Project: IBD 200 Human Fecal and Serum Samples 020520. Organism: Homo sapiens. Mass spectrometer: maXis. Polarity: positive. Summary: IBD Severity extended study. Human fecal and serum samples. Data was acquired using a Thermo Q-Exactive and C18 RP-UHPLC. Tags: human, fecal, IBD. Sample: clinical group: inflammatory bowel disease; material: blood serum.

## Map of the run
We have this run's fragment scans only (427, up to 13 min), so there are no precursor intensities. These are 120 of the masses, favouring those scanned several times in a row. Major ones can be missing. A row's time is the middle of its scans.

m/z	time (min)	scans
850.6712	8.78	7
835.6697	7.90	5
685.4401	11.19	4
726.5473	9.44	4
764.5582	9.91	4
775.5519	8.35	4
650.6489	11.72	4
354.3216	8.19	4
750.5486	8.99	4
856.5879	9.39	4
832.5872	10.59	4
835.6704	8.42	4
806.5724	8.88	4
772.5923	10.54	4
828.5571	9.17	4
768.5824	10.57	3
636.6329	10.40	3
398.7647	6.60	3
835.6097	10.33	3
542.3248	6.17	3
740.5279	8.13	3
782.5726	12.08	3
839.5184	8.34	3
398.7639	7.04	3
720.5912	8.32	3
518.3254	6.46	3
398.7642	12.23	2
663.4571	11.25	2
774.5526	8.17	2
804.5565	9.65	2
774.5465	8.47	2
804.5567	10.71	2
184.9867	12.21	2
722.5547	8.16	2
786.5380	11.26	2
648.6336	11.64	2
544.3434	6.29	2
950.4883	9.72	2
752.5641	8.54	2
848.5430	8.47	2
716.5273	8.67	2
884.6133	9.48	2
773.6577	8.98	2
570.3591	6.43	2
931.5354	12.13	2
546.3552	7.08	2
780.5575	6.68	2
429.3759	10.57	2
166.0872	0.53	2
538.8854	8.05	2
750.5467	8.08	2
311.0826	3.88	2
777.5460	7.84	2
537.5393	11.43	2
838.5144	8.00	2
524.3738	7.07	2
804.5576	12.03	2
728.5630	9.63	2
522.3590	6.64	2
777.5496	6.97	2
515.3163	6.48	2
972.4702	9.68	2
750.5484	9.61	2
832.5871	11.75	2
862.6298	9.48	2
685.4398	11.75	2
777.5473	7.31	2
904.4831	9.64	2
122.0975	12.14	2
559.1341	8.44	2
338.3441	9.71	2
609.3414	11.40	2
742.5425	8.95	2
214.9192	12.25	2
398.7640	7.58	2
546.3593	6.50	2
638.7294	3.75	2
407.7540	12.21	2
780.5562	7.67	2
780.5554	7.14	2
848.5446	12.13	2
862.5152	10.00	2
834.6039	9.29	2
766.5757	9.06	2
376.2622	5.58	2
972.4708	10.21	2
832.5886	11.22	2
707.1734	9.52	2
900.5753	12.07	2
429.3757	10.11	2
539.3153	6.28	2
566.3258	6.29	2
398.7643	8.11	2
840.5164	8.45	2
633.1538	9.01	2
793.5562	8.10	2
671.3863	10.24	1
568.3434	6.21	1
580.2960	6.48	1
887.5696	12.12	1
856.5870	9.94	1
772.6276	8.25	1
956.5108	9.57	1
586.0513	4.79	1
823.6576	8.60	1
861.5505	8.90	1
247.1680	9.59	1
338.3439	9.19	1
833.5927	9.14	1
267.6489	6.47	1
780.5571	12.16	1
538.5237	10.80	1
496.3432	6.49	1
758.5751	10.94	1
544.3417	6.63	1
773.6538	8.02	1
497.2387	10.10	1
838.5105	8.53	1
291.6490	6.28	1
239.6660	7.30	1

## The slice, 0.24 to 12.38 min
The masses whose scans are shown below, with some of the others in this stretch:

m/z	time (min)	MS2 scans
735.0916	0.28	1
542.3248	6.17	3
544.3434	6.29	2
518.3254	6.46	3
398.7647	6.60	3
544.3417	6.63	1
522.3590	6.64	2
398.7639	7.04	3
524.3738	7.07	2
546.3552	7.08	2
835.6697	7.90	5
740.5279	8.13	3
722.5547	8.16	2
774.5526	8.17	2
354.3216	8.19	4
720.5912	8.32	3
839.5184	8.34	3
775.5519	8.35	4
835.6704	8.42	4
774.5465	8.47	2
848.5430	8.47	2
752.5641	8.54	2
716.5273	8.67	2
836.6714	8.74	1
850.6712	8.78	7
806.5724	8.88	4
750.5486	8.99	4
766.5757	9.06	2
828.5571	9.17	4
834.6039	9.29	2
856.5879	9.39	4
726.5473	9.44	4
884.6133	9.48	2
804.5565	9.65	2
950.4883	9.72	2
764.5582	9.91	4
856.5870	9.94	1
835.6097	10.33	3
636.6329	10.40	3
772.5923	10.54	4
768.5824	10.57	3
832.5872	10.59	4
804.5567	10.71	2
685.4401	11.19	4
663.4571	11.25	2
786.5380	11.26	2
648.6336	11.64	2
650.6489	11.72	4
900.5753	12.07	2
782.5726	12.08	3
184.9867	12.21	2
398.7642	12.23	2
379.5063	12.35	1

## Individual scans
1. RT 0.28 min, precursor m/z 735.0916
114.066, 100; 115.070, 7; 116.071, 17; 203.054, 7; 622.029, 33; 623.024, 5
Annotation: Small ions: 116.071 C5H10NO2+, 114.066 C4H8N3O+. No formula scored well. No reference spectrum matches.

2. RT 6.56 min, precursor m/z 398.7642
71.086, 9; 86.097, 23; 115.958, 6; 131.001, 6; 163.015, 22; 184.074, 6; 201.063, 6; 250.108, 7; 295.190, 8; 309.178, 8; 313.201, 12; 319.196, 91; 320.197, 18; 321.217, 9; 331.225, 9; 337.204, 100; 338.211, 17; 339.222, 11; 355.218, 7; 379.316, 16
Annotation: Small ions: 86.097 C5H12N+, 71.086 C5H11+. No formula scored well. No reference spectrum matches.

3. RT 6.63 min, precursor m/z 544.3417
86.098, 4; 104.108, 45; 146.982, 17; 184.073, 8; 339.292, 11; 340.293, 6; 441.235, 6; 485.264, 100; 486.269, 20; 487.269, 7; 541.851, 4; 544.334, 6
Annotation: [M+Na]+ of C26H52NO7P. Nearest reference: LPC 18:1; the fit is partial.
Annotated peaks: 544.334 C26H52NNaO7P+ (precursor) | 485.264 C23H43NaO7P+ | 339.292 C21H39O3+ | 146.982 C2H5NaO4P+ | 104.108 C5H14NO+

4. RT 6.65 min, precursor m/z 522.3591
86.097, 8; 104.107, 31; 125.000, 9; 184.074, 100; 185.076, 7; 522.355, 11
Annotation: Appears at about the same time as scan 3, and together they fit one molecule, C26H52NO7P, as [M+Na]+ there and [M+H]+ here. [M+H]+ of LPC 18:1, C26H52NO7P (rule-based lipid annotation). Double-bond position and branching are not determined.
Annotated peaks: 522.355 C26H53NO7P+ (precursor) | 125.000 C2H6O4P+ | 104.107 C5H14NO+ | 86.097 C5H12N+

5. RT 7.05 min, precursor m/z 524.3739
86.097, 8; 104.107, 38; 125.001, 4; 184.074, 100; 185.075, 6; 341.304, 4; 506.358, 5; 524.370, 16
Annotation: LPC 18:0, C26H54NO7P, [M+H]+; lysophosphatidylcholine by its class-specific fragments.
Annotated peaks: 524.370 C26H55NO7P+ (precursor) | 125.001 C2H6O4P+ | 104.107 C5H14NO+ | 86.097 C5H12N+

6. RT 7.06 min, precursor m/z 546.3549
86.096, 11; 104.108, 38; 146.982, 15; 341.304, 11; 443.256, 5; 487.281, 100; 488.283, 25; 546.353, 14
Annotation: Appears at about the same time as scan 5, and together they fit one molecule, C26H54NO7P, as [M+H]+ there and [M+Na]+ here. C26H54NO7P, seen as [M+Na]+: LPC 18:0.
Annotated peaks: 546.353 C26H54NNaO7P+ (precursor) | 487.281 C23H45NaO7P+ | 146.982 C2H5NaO4P+ | 104.108 C5H14NO+ | 86.096 C5H12N+

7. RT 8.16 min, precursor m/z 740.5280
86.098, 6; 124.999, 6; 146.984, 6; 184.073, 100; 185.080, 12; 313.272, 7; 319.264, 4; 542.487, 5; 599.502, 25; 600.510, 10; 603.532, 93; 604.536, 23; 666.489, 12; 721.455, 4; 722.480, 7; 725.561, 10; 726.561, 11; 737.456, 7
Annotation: Ion formula C41H75NO8P+; adduct and structure open. This scan alone may not settle the call.

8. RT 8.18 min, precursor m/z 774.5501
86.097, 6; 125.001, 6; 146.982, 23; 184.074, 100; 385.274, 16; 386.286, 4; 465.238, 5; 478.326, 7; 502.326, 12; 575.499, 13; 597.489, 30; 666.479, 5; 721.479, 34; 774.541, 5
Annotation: Ion formula C45H77NO7P+; adduct and structure open.
Annotated peaks: 774.541 C45H77NO7P+ (precursor) | 386.286 C28H36N+ | 86.097 C5H12N+

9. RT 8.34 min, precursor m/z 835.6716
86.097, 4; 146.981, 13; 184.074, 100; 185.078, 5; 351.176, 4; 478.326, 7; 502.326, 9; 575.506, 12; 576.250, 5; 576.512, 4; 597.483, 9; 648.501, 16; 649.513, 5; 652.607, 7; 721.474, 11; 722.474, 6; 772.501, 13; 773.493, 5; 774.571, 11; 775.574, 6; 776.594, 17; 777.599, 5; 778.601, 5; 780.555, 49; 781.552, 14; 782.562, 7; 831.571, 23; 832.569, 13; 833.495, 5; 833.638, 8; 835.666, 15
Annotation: Ion formula C47H93N2NaO6P+; adduct and structure open.
Annotated peaks: 835.666 C47H93N2NaO6P+ (precursor) | 776.594 C44H84NNaO6P+ | 502.326 C24H50NNaO6P+ | 478.326 C22H50NNaO6P+ | 86.097 C5H12N+

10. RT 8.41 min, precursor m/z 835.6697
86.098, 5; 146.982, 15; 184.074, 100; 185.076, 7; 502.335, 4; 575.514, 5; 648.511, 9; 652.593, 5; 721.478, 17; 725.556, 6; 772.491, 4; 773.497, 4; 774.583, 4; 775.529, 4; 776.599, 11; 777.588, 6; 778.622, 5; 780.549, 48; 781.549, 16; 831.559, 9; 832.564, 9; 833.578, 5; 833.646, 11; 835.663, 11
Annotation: Ion formula C47H93N2NaO6P+; adduct and structure open.
Annotated peaks: 835.663 C47H93N2NaO6P+ (precursor) | 777.588 C43H83N2NaO6P+ | 776.599 C44H84NNaO6P+ | 725.556 C39H79N2NaO6P+ | 648.511 C37H72NNaO4P+ | 146.982 C2H5NaO4P+

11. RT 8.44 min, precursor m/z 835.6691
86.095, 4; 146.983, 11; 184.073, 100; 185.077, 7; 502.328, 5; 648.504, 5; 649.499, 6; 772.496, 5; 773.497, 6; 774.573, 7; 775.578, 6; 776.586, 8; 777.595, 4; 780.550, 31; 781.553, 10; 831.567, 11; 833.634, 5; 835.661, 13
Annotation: Ion formula C47H93N2NaO6P+; adduct and structure open.
Annotated peaks: 835.661 C47H93N2NaO6P+ (precursor) | 502.328 C24H50NNaO6P+

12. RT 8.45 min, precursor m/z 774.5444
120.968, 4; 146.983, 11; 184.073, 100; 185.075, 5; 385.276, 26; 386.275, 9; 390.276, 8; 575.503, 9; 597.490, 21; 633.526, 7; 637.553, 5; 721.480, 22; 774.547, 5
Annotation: Ion formula C43H78NNaO7P+; adduct and structure open. This ion alone may not settle the call.
Annotated peaks: 774.547 C43H78NNaO7P+ (precursor) | 637.553 C41H74NaO3+ | 390.276 C18H42NNaO4P+ | 385.276 C25H37O3+ | 146.983 C2H5NaO4P+ | 120.968 C2H2O4P+

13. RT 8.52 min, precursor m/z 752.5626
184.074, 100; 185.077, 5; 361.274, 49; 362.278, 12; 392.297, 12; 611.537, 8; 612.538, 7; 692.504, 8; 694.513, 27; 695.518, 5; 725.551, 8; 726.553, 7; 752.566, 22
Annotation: Ion formula C43H79NO7P+; adduct and structure open.
Annotated peaks: 752.566 C43H79NO7P+ (precursor) | 725.551 C42H78O7P+ | 692.504 C40H71NO6P+ | 612.538 C40H70NO3+ | 392.297 C27H38NO+ | 361.274 C23H37O3+

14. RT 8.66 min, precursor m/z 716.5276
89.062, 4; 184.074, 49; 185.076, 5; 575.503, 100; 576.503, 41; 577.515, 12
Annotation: Ion formula C39H75NO8P+; adduct and structure open.
Annotated peaks: 575.503 C37H67O4+

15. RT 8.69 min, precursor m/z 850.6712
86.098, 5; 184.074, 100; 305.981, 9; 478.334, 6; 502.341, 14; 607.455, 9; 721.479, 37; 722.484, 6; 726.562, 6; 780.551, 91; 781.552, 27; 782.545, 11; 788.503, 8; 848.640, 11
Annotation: ether phosphatidylcholine; PC O-42:5; C50H92NO7P; [M+H]+.
Annotated peaks: 86.098 C5H12N+

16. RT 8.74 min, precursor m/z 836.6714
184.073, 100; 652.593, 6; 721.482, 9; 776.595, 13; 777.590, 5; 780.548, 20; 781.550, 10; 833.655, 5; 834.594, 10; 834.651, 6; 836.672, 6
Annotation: Ion formula probably C47H93N2NaO6P+. What was isolated is the M+1 isotope of that ion.

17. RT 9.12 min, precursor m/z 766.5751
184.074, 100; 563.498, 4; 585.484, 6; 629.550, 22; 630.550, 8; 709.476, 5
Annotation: Ion formula probably C44H81NO7P+. Class: Glycerophospholipids.
Annotated peaks: 630.550 C40H72NO4+ | 629.550 C41H73O4+

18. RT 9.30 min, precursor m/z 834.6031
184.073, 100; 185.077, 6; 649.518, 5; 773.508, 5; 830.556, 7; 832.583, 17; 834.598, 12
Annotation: Tentatively the lipid PC 40:6 (C48H84NO8P, [M+H]+). This scan alone may not settle the call.

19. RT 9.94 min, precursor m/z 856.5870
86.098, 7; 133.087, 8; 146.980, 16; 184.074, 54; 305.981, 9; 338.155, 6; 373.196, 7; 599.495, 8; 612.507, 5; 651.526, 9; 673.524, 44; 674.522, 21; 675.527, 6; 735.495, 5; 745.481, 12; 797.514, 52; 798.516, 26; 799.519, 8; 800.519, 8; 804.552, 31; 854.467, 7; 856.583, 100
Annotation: Ion formula probably C48H84NNaO8P+.
Annotated peaks: 856.583 C48H84NNaO8P+ (precursor) | 804.552 C44H80NNaO8P+ | 797.514 C45H75NaO8P+ | 673.524 C45H69O4+ | 373.196 C29H25+ | 338.155 C24H20NO+ | 86.098 C5H12N+

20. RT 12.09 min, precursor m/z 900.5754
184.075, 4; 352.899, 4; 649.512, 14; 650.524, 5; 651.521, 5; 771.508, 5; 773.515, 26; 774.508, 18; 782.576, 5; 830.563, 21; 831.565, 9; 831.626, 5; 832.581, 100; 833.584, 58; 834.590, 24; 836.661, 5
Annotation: Ion formula probably C49H84NNaO10P+. This ion alone may not settle the call.

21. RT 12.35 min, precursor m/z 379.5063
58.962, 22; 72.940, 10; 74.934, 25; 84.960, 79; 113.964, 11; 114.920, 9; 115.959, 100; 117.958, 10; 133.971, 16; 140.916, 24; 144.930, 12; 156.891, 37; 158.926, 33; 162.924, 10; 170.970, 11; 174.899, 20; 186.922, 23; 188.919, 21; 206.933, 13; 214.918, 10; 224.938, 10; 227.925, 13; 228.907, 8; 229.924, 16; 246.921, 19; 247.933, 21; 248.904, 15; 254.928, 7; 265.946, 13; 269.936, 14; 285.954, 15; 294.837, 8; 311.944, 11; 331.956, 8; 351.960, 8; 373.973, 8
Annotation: Likely inorganic or metal-containing ion.

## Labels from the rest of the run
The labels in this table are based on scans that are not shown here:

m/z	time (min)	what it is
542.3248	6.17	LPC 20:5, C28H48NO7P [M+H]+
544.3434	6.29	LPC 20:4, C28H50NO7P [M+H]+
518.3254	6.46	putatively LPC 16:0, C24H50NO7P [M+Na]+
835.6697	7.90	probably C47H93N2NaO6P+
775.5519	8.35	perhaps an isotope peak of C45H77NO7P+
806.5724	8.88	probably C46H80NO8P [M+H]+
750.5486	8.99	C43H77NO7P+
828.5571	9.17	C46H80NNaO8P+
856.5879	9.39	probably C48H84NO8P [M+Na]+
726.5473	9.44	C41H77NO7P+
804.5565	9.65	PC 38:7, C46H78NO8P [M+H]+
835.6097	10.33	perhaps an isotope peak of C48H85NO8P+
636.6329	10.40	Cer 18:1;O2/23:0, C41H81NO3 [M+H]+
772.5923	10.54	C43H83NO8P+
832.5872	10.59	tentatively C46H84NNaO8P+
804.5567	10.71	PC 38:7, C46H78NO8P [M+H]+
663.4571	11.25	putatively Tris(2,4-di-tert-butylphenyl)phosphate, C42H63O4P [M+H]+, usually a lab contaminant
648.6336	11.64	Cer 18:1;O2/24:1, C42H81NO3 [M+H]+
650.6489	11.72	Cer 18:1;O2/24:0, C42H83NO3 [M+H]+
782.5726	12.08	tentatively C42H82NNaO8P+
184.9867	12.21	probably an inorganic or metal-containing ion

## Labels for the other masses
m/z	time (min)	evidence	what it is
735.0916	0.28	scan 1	unassigned
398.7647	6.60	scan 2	unassigned
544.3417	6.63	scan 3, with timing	probably [M+Na]+ of the molecule that gives 522.3590 (LPC 18:1)
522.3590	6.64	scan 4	LPC 18:1, C26H52NO7P [M+H]+
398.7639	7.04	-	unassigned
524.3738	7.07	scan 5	LPC 18:0, C26H54NO7P [M+H]+
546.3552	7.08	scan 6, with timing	probably [M+Na]+ of the molecule that gives 524.3738 (LPC 18:0)
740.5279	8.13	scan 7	probably C41H75NO8P+
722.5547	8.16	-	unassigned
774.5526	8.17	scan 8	C45H77NO7P+
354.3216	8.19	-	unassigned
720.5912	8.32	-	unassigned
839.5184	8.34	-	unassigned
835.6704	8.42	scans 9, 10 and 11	C47H93N2NaO6P+
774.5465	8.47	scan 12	probably C43H78NNaO7P+
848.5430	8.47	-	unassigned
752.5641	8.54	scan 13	C43H79NO7P+
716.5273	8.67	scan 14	C39H75NO8P+
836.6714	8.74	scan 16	perhaps an isotope peak of C47H93N2NaO6P+
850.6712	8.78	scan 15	PC O-42:5, C50H92NO7P [M+H]+
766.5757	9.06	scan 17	tentatively C44H81NO7P+
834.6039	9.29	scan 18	tentatively PC 40:6, C48H84NO8P [M+H]+
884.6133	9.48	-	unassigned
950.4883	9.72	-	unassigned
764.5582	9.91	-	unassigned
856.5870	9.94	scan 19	tentatively C48H84NNaO8P+
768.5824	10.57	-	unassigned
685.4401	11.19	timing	probably [M+Na]+ of the molecule that gives 663.4571 (putatively Tris(2,4-di-tert-butylphenyl)phosphate), usually a lab contaminant
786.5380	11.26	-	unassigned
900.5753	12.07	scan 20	tentatively C49H84NNaO10P+
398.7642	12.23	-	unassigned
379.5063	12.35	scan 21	probably an inorganic or metal-containing ion

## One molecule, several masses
- At 6.64 min, 2 masses probably come from one molecule, LPC 18:1 (C26H52NO7P): 522.3590 [M+H]+ and 544.3417 [M+Na]+.
- At 7.07 min, 2 masses probably come from one molecule, LPC 18:0 (C26H54NO7P): 524.3738 [M+H]+ and 546.3552 [M+Na]+.
- At 11.25 min, 2 masses probably come from one molecule, putatively Tris(2,4-di-tert-butylphenyl)phosphate (C42H63O4P), usually a lab contaminant: 663.4571 [M+H]+ and 685.4401 [M+Na]+.